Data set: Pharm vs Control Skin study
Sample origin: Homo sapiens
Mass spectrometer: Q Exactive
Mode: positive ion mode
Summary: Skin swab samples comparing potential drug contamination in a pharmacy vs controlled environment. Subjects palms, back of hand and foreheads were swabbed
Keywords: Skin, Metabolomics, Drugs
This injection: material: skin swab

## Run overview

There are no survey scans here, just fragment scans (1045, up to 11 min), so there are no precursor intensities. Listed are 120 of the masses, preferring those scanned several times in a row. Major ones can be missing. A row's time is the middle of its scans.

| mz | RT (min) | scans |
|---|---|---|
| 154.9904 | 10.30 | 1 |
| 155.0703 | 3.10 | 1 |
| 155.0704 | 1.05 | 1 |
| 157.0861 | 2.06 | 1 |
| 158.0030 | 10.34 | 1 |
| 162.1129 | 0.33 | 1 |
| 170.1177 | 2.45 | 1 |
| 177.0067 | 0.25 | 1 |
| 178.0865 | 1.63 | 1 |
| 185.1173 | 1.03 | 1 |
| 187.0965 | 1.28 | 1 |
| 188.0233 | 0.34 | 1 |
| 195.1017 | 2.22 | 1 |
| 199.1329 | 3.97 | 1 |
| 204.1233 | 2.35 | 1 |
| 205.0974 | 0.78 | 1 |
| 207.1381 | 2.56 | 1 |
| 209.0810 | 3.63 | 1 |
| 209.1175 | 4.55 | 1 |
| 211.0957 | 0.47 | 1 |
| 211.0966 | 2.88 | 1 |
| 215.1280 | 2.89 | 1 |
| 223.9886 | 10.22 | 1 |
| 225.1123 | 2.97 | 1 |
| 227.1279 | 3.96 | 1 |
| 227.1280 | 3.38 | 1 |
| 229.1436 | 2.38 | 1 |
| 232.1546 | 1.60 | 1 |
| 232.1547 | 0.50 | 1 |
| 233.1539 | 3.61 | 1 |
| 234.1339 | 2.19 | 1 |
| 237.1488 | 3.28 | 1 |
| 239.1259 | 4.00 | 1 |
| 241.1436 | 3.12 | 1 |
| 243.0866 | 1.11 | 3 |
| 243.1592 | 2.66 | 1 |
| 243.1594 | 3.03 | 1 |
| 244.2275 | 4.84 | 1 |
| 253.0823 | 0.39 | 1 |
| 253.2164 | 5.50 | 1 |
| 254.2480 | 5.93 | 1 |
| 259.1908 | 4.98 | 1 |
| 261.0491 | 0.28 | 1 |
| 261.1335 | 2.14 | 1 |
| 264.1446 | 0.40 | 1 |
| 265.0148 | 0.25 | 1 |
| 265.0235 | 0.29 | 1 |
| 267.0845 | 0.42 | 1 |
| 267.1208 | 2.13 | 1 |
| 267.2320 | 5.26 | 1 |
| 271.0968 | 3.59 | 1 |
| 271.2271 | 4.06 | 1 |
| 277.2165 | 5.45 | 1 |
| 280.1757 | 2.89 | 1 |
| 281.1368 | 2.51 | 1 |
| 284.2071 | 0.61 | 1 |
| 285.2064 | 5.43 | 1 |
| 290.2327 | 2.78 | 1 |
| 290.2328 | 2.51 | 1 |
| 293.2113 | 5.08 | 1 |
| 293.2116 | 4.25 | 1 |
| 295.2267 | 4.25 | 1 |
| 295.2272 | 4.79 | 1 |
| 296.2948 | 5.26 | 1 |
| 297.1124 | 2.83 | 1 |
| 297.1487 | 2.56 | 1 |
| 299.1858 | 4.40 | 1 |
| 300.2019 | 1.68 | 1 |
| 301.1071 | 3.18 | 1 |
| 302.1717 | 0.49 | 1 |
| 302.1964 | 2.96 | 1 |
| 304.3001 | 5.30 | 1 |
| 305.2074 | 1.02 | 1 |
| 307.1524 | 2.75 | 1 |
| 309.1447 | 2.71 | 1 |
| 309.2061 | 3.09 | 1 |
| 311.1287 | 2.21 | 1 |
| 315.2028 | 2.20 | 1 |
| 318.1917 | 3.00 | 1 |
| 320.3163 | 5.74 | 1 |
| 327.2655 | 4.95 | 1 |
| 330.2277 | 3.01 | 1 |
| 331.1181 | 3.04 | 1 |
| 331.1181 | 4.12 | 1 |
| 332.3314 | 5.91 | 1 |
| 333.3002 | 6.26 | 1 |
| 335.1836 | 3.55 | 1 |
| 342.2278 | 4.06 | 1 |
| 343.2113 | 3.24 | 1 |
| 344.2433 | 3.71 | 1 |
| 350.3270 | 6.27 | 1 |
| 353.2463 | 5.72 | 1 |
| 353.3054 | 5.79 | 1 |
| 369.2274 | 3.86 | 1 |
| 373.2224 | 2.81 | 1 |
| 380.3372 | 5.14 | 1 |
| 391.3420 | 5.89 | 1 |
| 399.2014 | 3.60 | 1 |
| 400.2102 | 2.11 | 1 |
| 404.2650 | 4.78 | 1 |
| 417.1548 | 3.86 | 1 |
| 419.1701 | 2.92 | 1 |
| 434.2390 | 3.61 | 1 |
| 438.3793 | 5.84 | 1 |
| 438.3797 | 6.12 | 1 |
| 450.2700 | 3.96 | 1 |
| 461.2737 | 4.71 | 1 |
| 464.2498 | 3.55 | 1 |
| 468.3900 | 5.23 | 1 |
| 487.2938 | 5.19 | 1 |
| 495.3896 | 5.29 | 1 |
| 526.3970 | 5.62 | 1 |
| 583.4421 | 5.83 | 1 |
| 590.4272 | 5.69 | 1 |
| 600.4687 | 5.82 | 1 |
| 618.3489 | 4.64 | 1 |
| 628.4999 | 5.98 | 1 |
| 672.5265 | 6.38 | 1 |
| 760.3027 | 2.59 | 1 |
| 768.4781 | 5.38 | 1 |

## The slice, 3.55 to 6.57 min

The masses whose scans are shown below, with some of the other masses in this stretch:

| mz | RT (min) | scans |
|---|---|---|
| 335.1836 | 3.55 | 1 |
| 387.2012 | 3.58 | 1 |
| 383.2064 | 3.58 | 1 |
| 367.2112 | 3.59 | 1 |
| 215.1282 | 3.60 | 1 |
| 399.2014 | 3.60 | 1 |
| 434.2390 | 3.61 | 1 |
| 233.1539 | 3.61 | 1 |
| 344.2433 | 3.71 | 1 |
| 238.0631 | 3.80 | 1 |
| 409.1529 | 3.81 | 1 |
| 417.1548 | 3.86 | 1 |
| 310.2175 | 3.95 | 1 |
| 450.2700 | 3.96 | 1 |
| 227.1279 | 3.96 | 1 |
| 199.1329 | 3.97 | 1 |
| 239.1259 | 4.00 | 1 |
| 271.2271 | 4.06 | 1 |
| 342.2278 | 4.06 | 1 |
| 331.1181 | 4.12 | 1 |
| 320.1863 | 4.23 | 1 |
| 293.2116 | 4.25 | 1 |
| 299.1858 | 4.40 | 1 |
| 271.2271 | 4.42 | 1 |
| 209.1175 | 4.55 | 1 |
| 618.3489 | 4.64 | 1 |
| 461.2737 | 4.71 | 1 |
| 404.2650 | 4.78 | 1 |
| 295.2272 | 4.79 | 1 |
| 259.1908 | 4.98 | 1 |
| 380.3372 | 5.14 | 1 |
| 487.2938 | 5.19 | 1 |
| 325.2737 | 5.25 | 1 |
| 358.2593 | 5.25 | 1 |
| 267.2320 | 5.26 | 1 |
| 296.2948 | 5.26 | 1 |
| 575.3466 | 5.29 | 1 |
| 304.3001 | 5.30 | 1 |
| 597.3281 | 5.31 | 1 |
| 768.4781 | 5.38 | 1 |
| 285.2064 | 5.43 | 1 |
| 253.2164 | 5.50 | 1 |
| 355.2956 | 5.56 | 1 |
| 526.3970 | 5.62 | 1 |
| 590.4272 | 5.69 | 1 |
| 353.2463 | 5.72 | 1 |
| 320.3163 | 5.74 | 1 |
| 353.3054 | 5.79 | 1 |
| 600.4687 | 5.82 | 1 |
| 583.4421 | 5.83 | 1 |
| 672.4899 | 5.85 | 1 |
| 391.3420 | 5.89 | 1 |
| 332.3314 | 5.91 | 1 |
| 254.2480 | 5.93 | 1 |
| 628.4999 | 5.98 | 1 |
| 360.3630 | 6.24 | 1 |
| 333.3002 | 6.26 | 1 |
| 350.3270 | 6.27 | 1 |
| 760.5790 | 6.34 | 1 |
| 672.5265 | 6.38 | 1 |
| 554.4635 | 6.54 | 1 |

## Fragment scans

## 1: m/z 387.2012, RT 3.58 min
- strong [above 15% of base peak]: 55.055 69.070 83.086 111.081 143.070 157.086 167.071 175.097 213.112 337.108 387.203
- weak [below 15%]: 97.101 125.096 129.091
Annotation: Best ion formula, uncertain: C19H31O8+.
Peaks:
387.203 C19H31O8+ (precursor)
213.112 C11H17O4+ loss of C8H14O4
175.097 C8H15O4+
167.071 C9H11O3+
157.086 C8H13O3+
143.070 C7H11O3+
129.091 C7H13O2+
125.096 C8H13O+
111.081 C7H11O+
97.101 C7H13+
83.086 C6H11+
69.070 C5H9+
55.055 C4H7+

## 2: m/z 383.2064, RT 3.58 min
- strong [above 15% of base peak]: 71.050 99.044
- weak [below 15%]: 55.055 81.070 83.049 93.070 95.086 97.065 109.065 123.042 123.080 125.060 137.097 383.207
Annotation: Tentative formulas, best first: C20H31O7+ 0.79. Assuming C20H31O7+: peaks explained: 109.065 C7H9O+, 99.044 C5H7O2+, 95.086 C7H11+, 83.049 C5H7O+, 71.050 C4H7O+. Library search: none. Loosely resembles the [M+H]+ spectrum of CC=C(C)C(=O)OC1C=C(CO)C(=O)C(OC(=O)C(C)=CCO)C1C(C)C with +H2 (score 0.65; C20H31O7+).

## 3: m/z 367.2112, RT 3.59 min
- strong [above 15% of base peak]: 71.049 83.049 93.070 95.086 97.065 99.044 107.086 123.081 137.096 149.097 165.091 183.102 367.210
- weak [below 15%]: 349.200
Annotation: Precursor loses H2O to 349.200. Tentative formulas, best first: C20H31O6+ 0.88; C15H32ClN4O4+ 0.11. Assuming C20H31O6+: fragment formulas: 183.102 C10H15O3+, 165.091 C10H13O2+, 149.097 C10H13O+, 137.096 C9H13O+, 123.081 C8H11O+, 107.086 C8H11+, 99.044 C5H7O2+, 97.065 C6H9O+, 95.086 C7H11+, 93.070 C7H9+, 83.049 C5H7O+, 71.049 C4H7O+. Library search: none. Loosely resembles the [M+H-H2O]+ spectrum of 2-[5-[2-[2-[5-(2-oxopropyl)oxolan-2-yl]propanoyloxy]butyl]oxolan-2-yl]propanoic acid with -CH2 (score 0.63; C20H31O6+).

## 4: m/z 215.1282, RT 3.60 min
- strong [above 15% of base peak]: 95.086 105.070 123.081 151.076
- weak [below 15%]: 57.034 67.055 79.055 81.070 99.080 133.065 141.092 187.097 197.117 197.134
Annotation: Composition C11H19O4+; not identified further.
Peaks:
197.117 C11H17O3+ loss of H2O
187.097 C9H15O4+ loss of C2H4
151.076 C9H11O2+
141.092 C8H13O2+ loss of C3H6O2
133.065 C9H9O+
123.081 C8H11O+ loss of C3H8O3
105.070 C8H9+
99.080 C6H11O+ loss of C5H8O3
95.086 C7H11+ loss of C4H8O4
81.070 C6H9+ loss of C5H10O4
79.055 C6H7+ loss of C5H12O4
67.055 C5H7+ loss of C6H12O4
57.034 C3H5O+ loss of C8H14O3

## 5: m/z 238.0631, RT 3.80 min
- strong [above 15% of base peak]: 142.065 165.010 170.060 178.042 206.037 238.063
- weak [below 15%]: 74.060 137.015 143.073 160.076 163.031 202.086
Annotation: Likely formula C12H12ClNO2 ([M+H]+, ion C12H13ClNO2+).
Peaks:
238.063 C12H13ClNO2+ (precursor)
206.037 C11H9ClNO+ loss of CH4O
202.086 C12H12NO2+ loss of HCl
178.042 C10H9ClN+ loss of C2H4O2
170.060 C11H8NO+
165.010 C9H6ClO+ loss of C3H7NO
142.065 C10H8N+ loss of C2H5ClO2
137.015 C8H6Cl+ loss of C4H7NO2

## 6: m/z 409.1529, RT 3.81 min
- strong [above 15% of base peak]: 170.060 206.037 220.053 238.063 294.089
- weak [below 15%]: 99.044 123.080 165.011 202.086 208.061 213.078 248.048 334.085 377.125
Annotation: Level 2: amlodipine | C20H25ClN2O5 | [M+H]+ | CCOC(=O)C1=C(COCCN)NC(C)=C(C(=O)OC)C1c1ccccc1Cl.
Peaks:
334.085 C17H17ClNO4+ (*C1=C(C(=O)OCC)C(c2ccccc2Cl)C(C(=O)OC)=C(C)N1)
294.089 C15H17ClNO3+ loss of C5H9NO2
248.048 C13H11ClNO2+ loss of C7H15NO3
238.063 C12H13ClNO2+ loss of C8H13NO3
220.053 C12H11ClNO+ loss of C8H15NO4
213.078 C10H14ClN2O+ loss of C10H12O4
208.061 C10H10NO4+
206.037 C11H9ClNO+
202.086 C12H12NO2+
170.060 C11H8NO+
165.011 C9H6ClO+

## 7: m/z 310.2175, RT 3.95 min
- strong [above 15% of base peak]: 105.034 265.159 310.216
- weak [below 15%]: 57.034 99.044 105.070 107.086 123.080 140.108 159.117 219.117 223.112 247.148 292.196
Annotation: Composition C21H28NO+; not identified further.
Peaks:
310.216 C21H28NO+ (precursor)
265.159 C19H21O+ loss of C2H7N
247.148 C19H19+
223.112 C16H15O+ loss of C5H13N
159.117 C12H15+ loss of C9H13NO
140.108 C8H14NO+ loss of C13H14
105.070 C8H9+
105.034 C7H5O+
57.034 C3H5O+

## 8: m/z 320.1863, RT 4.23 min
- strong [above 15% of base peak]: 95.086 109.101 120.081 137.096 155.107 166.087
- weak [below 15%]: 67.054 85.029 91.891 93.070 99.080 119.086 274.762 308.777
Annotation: Likely formula C18H25NO4 ([M+H]+, ion C18H26NO4+). Likely class: Carboxylic acids and derivatives.
Peaks:
166.087 C9H12NO2+ loss of C9H14O2
155.107 C9H15O2+ loss of C9H11NO2
137.096 C9H13O+ loss of C9H13NO3
120.081 C8H10N+
119.086 C9H11+
109.101 C8H13+
99.080 C6H11O+
95.086 C7H11+
93.070 C7H9+
85.029 C4H5O2+
67.054 C5H7+

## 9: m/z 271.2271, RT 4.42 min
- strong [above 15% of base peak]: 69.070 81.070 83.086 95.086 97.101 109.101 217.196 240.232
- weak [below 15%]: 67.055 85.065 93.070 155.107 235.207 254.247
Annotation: Best ion formula, uncertain: C16H31O3+.
Peaks:
235.207 C16H27O+ loss of 2 H2O
217.196 C16H25+ loss of 3 H2O
155.107 C9H15O2+ loss of C7H16O
109.101 C8H13+ loss of C8H18O3
97.101 C7H13+ loss of C9H18O3
95.086 C7H11+ loss of C9H20O3
93.070 C7H9+
85.065 C5H9O+ loss of C11H22O2
83.086 C6H11+ loss of C10H20O3
81.070 C6H9+ loss of C10H22O3
69.070 C5H9+
67.055 C5H7+

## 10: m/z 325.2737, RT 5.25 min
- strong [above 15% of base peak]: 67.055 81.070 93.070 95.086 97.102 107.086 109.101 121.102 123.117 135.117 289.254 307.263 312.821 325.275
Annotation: Level 3: related to FA 20:3, with +H2O (+18.0106 Da). Ion formula C20H37O3+. The formula is firmer than the structure.
Peaks:
325.275 C20H37O3+ (precursor)
307.263 C20H35O2+ loss of H2O
289.254 C20H33O+ loss of 2 H2O
135.117 C10H15+ loss of C10H22O3
123.117 C9H15+
121.102 C9H13+
109.101 C8H13+
107.086 C8H11+
97.102 C7H13+
95.086 C7H11+
93.070 C7H9+
81.070 C6H9+
67.055 C5H7+

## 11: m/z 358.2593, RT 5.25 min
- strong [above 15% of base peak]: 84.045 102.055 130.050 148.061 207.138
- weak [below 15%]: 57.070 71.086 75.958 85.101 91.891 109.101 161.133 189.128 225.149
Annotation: Likely 2-(tetradecanoylamino)pentanedioic acid, CCCCCCCCCCCCCC(=O)NC(CCC(=O)O)C(=O)O or a close isomer (C19H35NO5, [M+H]+).
Peaks:
225.149 C13H21O3+ loss of C6H15NO2
189.128 C13H17O+
161.133 C12H17+
148.061 C5H10NO4+
130.050 C5H8NO3+
109.101 C8H13+
102.055 C4H8NO2+
85.101 C6H13+
84.045 C4H6NO+
71.086 C5H11+
57.070 C4H9+

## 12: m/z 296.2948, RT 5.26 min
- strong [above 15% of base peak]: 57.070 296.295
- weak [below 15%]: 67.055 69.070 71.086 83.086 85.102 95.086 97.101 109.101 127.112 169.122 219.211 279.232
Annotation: Composition C19H38NO+; not identified further.
Peaks:
296.295 C19H38NO+ (precursor)
219.211 C16H27+
127.112 C8H15O+ loss of C11H23N
109.101 C8H13+ loss of C11H25NO
97.101 C7H13+ loss of C12H25NO
95.086 C7H11+
85.102 C6H13+
83.086 C6H11+
71.086 C5H11+
69.070 C5H9+
67.055 C5H7+
57.070 C4H9+

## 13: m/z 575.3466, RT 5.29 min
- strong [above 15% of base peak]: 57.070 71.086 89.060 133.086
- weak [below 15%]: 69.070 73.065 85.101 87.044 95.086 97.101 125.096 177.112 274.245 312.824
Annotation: Likely CCCCCCCCCCCCOCCOCCOCCOCCOCCOCCOCCOS(=O)(=O)O or a close isomer (C26H54O11S, [M+H]+).
Peaks:
177.112 C8H17O4+
133.086 C6H13O3+
125.096 C8H13O+
97.101 C7H13+
95.086 C7H11+
89.060 C4H9O2+
87.044 C4H7O2+
85.101 C6H13+
73.065 C4H9O+
71.086 C5H11+
69.070 C5H9+
57.070 C4H9+

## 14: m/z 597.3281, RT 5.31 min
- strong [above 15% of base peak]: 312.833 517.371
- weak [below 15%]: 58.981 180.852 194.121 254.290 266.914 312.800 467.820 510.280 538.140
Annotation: Appears at about the same time as scan 13, and the two masses fit one molecule, C26H54O11S, as [M+H]+ there and [M+Na]+ here. Tentatively CCCCCCCCCCCCOCCOCCOCCOCCOCCOCCOCCOS(=O)(=O)O or a related isomer (C26H54O11S, [M+Na]+). Another ion of the same compound would help confirm this.
Peaks:
517.371 C26H54NaO8+ loss of SO3

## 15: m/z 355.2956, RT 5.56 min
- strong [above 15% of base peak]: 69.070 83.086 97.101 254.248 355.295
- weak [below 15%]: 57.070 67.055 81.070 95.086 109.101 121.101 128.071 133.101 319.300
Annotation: Likely formula C20H38N2O3 ([M+H]+, ion C20H39N2O3+).
Peaks:
355.295 C20H39N2O3+ (precursor)
254.248 C16H32NO+ loss of C4H7NO2
133.101 C10H13+
128.071 C6H10NO2+
121.101 C9H13+
109.101 C8H13+
97.101 C7H13+
95.086 C7H11+
83.086 C6H11+
81.070 C6H9+
69.070 C5H9+
67.055 C5H7+
57.070 C4H9+

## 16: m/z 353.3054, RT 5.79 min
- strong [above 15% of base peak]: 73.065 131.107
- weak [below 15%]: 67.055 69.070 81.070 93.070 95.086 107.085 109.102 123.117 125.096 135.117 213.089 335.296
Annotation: Composition C22H41O3+; not identified further.
Peaks:
335.296 C22H39O2+ loss of H2O
135.117 C10H15+
131.107 C7H15O2+
125.096 C8H13O+
123.117 C9H15+
109.102 C8H13+
107.085 C8H11+
95.086 C7H11+
93.070 C7H9+
81.070 C6H9+
73.065 C4H9O+
69.070 C5H9+
67.055 C5H7+

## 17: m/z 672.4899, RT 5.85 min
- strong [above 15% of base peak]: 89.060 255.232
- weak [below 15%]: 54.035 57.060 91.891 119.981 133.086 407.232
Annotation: Likely formula C33H66O12 ([M+NH4]+, ion C33H70NO12+).
Candidates for C33H66O12 [M+NH4]+, with the chance of each:
CCCCCCCCCCCCCC(=O)OCCOCCOCCOCCOCC(O)COCCOCCOCCOCCO (in silico): 0.08
CCCCCCCCCCCCCC(=O)OCCOCCOCCOCCOCCOCC(O)COCCOCCOCCO (in silico): 0.04
not listed: 0.88
Peaks:
255.232 C16H31O2+
133.086 C6H13O3+
89.060 C4H9O2+

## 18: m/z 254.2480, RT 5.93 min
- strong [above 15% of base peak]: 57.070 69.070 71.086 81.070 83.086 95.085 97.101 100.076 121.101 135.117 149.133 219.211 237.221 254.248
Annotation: Likely formula C16H31NO ([M+H]+, ion C16H32NO+).
Peaks:
254.248 C16H32NO+ (precursor)
237.221 C16H29O+ loss of NH3
219.211 C16H27+ loss of H2O + NH3
135.117 C10H15+
121.101 C9H13+
100.076 C5H10NO+ loss of C11H22
97.101 C7H13+ loss of C9H19NO
95.085 C7H11+ loss of C9H21NO
83.086 C6H11+ loss of C10H21NO
81.070 C6H9+ loss of C10H23NO
71.086 C5H11+ loss of C11H21NO
69.070 C5H9+ loss of C11H23NO
57.070 C4H9+ loss of C12H23NO

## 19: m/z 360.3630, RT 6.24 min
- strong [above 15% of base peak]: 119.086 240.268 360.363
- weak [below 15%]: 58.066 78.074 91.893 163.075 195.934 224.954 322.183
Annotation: Likely formula C25H46N ([M]+, ion C25H46N+). Likely class: Benzene and substituted derivatives.
Candidates for C25H46N [M]+, with the chance of each:
(4-ethylphenyl)methyl-dimethyl-tetradecylazanium, CCCCCCCCCCCCCC[N+](C)(C)Cc1ccc(CC)cc1: 0.47
not listed: 0.53
Peaks:
360.363 C25H46N+ (precursor)
240.268 C16H34N+ loss of C9H12
119.086 C9H11+
58.066 C3H8N+

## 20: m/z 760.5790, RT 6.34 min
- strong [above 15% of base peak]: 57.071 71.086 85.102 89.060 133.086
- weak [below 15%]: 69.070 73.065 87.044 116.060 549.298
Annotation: Likely formula C38H78O13 ([M+NH4]+, ion C38H82NO13+).
Candidates for C38H78O13 [M+NH4]+, with the chance of each:
CCCCCCCCCCCCCCOCCOCCOCCOCCOCCOCCOCCOCCOCCOCCOCCOCCO: 0.46
CCCCCCCCCCCCOCCOCCOCCOCCOCCOCCOCCOCCOCCOCCOCCOCCOCC: 0.04
not listed: 0.50
Peaks:
133.086 C6H13O3+
89.060 C4H9O2+
87.044 C4H7O2+
85.102 C6H13+
73.065 C4H9O+
71.086 C5H11+
69.070 C5H9+
57.071 C4H9+

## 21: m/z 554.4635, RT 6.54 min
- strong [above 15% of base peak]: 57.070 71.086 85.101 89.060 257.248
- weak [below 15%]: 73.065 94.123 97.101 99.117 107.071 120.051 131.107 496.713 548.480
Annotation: Likely formula C29H60O8 ([M+NH4]+, ion C29H64NO8+). Likely class: Organooxygen compounds.
Candidates for C29H60O8 [M+NH4]+, with the chance of each:
CCCCCCCCCCCCOCC(C)OCC(C)OCC(C)OCCOCCOCCOCCO: 0.24
CCCCCCCCCCCCCOCC(C)OCC(C)OCCOCCOCCOCCOCCO: 0.08
CCCCCCCCCCCCCCOCC(C)OCCOCCOCCOCCOCCOCCO: 0.06
CCCCCCCCCCCCCCCOCCOCCOCCOCCOCCOCCOCCO: 0.06
CCCCCCCCCCCOCC(C)OCC(C)OCC(C)OCC(C)OCCOCCOCCO (in silico): 0.04
not listed: 0.52
Peaks:
257.248 C16H33O2+
131.107 C7H15O2+
107.071 C4H11O3+
99.117 C7H15+
97.101 C7H13+
85.101 C6H13+
73.065 C4H9O+
71.086 C5H11+
57.070 C4H9+

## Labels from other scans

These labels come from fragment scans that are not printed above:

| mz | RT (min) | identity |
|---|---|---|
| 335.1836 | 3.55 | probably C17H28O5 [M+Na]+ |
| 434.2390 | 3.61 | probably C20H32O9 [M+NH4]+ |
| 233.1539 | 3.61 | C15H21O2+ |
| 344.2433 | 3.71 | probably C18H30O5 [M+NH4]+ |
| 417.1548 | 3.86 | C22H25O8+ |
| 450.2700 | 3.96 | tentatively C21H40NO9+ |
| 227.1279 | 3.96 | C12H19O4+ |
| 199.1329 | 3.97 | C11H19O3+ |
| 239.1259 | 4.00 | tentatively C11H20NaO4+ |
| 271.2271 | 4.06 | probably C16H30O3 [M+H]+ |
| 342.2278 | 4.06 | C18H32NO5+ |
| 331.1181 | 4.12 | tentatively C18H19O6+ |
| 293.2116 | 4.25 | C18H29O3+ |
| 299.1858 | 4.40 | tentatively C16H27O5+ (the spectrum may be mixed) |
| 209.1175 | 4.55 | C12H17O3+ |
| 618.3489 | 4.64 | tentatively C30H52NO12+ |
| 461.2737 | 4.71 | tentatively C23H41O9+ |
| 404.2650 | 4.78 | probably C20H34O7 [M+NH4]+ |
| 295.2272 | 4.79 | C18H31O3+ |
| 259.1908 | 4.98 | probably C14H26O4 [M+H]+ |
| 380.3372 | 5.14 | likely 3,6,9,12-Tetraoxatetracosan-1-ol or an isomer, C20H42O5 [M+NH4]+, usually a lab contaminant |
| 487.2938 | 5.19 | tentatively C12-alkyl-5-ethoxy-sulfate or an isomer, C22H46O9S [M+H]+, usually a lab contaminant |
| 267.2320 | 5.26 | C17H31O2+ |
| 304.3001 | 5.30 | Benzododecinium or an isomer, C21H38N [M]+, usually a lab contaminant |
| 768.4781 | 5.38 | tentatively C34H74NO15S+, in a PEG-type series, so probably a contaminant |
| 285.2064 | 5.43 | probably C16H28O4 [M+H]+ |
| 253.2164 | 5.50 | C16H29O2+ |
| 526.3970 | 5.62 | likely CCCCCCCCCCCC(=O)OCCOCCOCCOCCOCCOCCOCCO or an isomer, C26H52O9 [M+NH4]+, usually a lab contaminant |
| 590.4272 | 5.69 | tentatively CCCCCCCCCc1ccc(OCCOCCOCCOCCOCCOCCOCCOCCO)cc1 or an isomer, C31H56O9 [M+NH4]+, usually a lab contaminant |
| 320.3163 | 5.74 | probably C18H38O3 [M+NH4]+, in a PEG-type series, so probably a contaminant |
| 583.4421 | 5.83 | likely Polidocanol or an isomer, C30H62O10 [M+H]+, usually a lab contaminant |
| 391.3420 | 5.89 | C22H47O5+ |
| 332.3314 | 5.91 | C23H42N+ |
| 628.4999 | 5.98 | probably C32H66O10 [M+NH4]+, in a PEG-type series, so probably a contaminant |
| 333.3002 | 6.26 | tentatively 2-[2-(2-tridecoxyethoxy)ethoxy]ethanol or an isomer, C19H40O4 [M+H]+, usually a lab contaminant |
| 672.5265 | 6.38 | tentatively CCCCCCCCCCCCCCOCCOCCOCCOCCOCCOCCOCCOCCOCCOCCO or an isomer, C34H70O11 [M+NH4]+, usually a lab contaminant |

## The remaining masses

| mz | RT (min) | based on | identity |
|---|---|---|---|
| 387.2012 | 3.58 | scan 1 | tentatively C19H31O8+ |
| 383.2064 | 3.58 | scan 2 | unknown |
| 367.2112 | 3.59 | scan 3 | unknown |
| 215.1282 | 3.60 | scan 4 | C11H19O4+ |
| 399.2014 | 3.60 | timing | probably [M+H-H2O]+ of the molecule that gives 434.2390 (C20H32O9) |
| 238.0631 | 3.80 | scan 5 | probably C12H12ClNO2 [M+H]+ |
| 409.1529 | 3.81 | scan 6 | putatively amlodipine, C20H25ClN2O5 [M+H]+ |
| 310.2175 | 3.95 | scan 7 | C21H28NO+ |
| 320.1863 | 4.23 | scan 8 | probably C18H25NO4 [M+H]+ |
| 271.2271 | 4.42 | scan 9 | tentatively C16H31O3+ |
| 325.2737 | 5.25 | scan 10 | C20H37O3+ |
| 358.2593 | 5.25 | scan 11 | likely 2-(tetradecanoylamino)pentanedioic acid or an isomer, C19H35NO5 [M+H]+ |
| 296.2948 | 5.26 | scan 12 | C19H38NO+ |
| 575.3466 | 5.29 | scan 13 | likely CCCCCCCCCCCCOCCOCCOCCOCCOCCOCCOCCOS(=O)(=O)O or an isomer, C26H54O11S [M+H]+, usually a lab contaminant |
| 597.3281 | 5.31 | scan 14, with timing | probably [M+Na]+ of the molecule that gives 575.3466 (likely CCCCCCCCCCCCOCCOCCOCCOCCOCCOCCOCCOS(=O)(=O)O or an isomer), usually a lab contaminant |
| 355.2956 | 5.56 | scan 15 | probably C20H38N2O3 [M+H]+ |
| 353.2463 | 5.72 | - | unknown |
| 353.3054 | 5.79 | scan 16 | C22H41O3+ |
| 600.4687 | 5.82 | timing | probably [M+NH4]+ of the molecule that gives 583.4421 (likely Polidocanol or an isomer), usually a lab contaminant |
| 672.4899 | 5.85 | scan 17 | probably C33H66O12 [M+NH4]+ |
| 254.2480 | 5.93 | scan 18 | probably C16H31NO [M+H]+ |
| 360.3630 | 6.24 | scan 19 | probably C25H46N [M]+ |
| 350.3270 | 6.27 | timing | probably [M+NH4]+ of the molecule that gives 333.3002 (tentatively 2-[2-(2-tridecoxyethoxy)ethoxy]ethanol or an isomer), usually a lab contaminant |
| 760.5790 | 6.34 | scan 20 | probably C38H78O13 [M+NH4]+, in a PEG-type series, so probably a contaminant |
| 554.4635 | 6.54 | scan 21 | probably C29H60O8 [M+NH4]+ |

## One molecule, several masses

- At 3.61 min, 2 masses probably come from one molecule, C20H32O9: 434.2390 [M+NH4]+ and 399.2014 [M+H-H2O]+.
- At 5.29 min, 2 masses probably come from one molecule, likely CCCCCCCCCCCCOCCOCCOCCOCCOCCOCCOCCOS(=O)(=O)O or an isomer (C26H54O11S), usually a lab contaminant: 575.3466 [M+H]+ and 597.3281 [M+Na]+.
- At 5.83 min, 2 masses probably come from one molecule, likely Polidocanol or an isomer (C30H62O10), usually a lab contaminant: 583.4421 [M+H]+ and 600.4687 [M+NH4]+.
- At 6.26 min, 2 masses probably come from one molecule, tentatively 2-[2-(2-tridecoxyethoxy)ethoxy]ethanol or an isomer (C19H40O4), usually a lab contaminant: 333.3002 [M+H]+ and 350.3270 [M+NH4]+.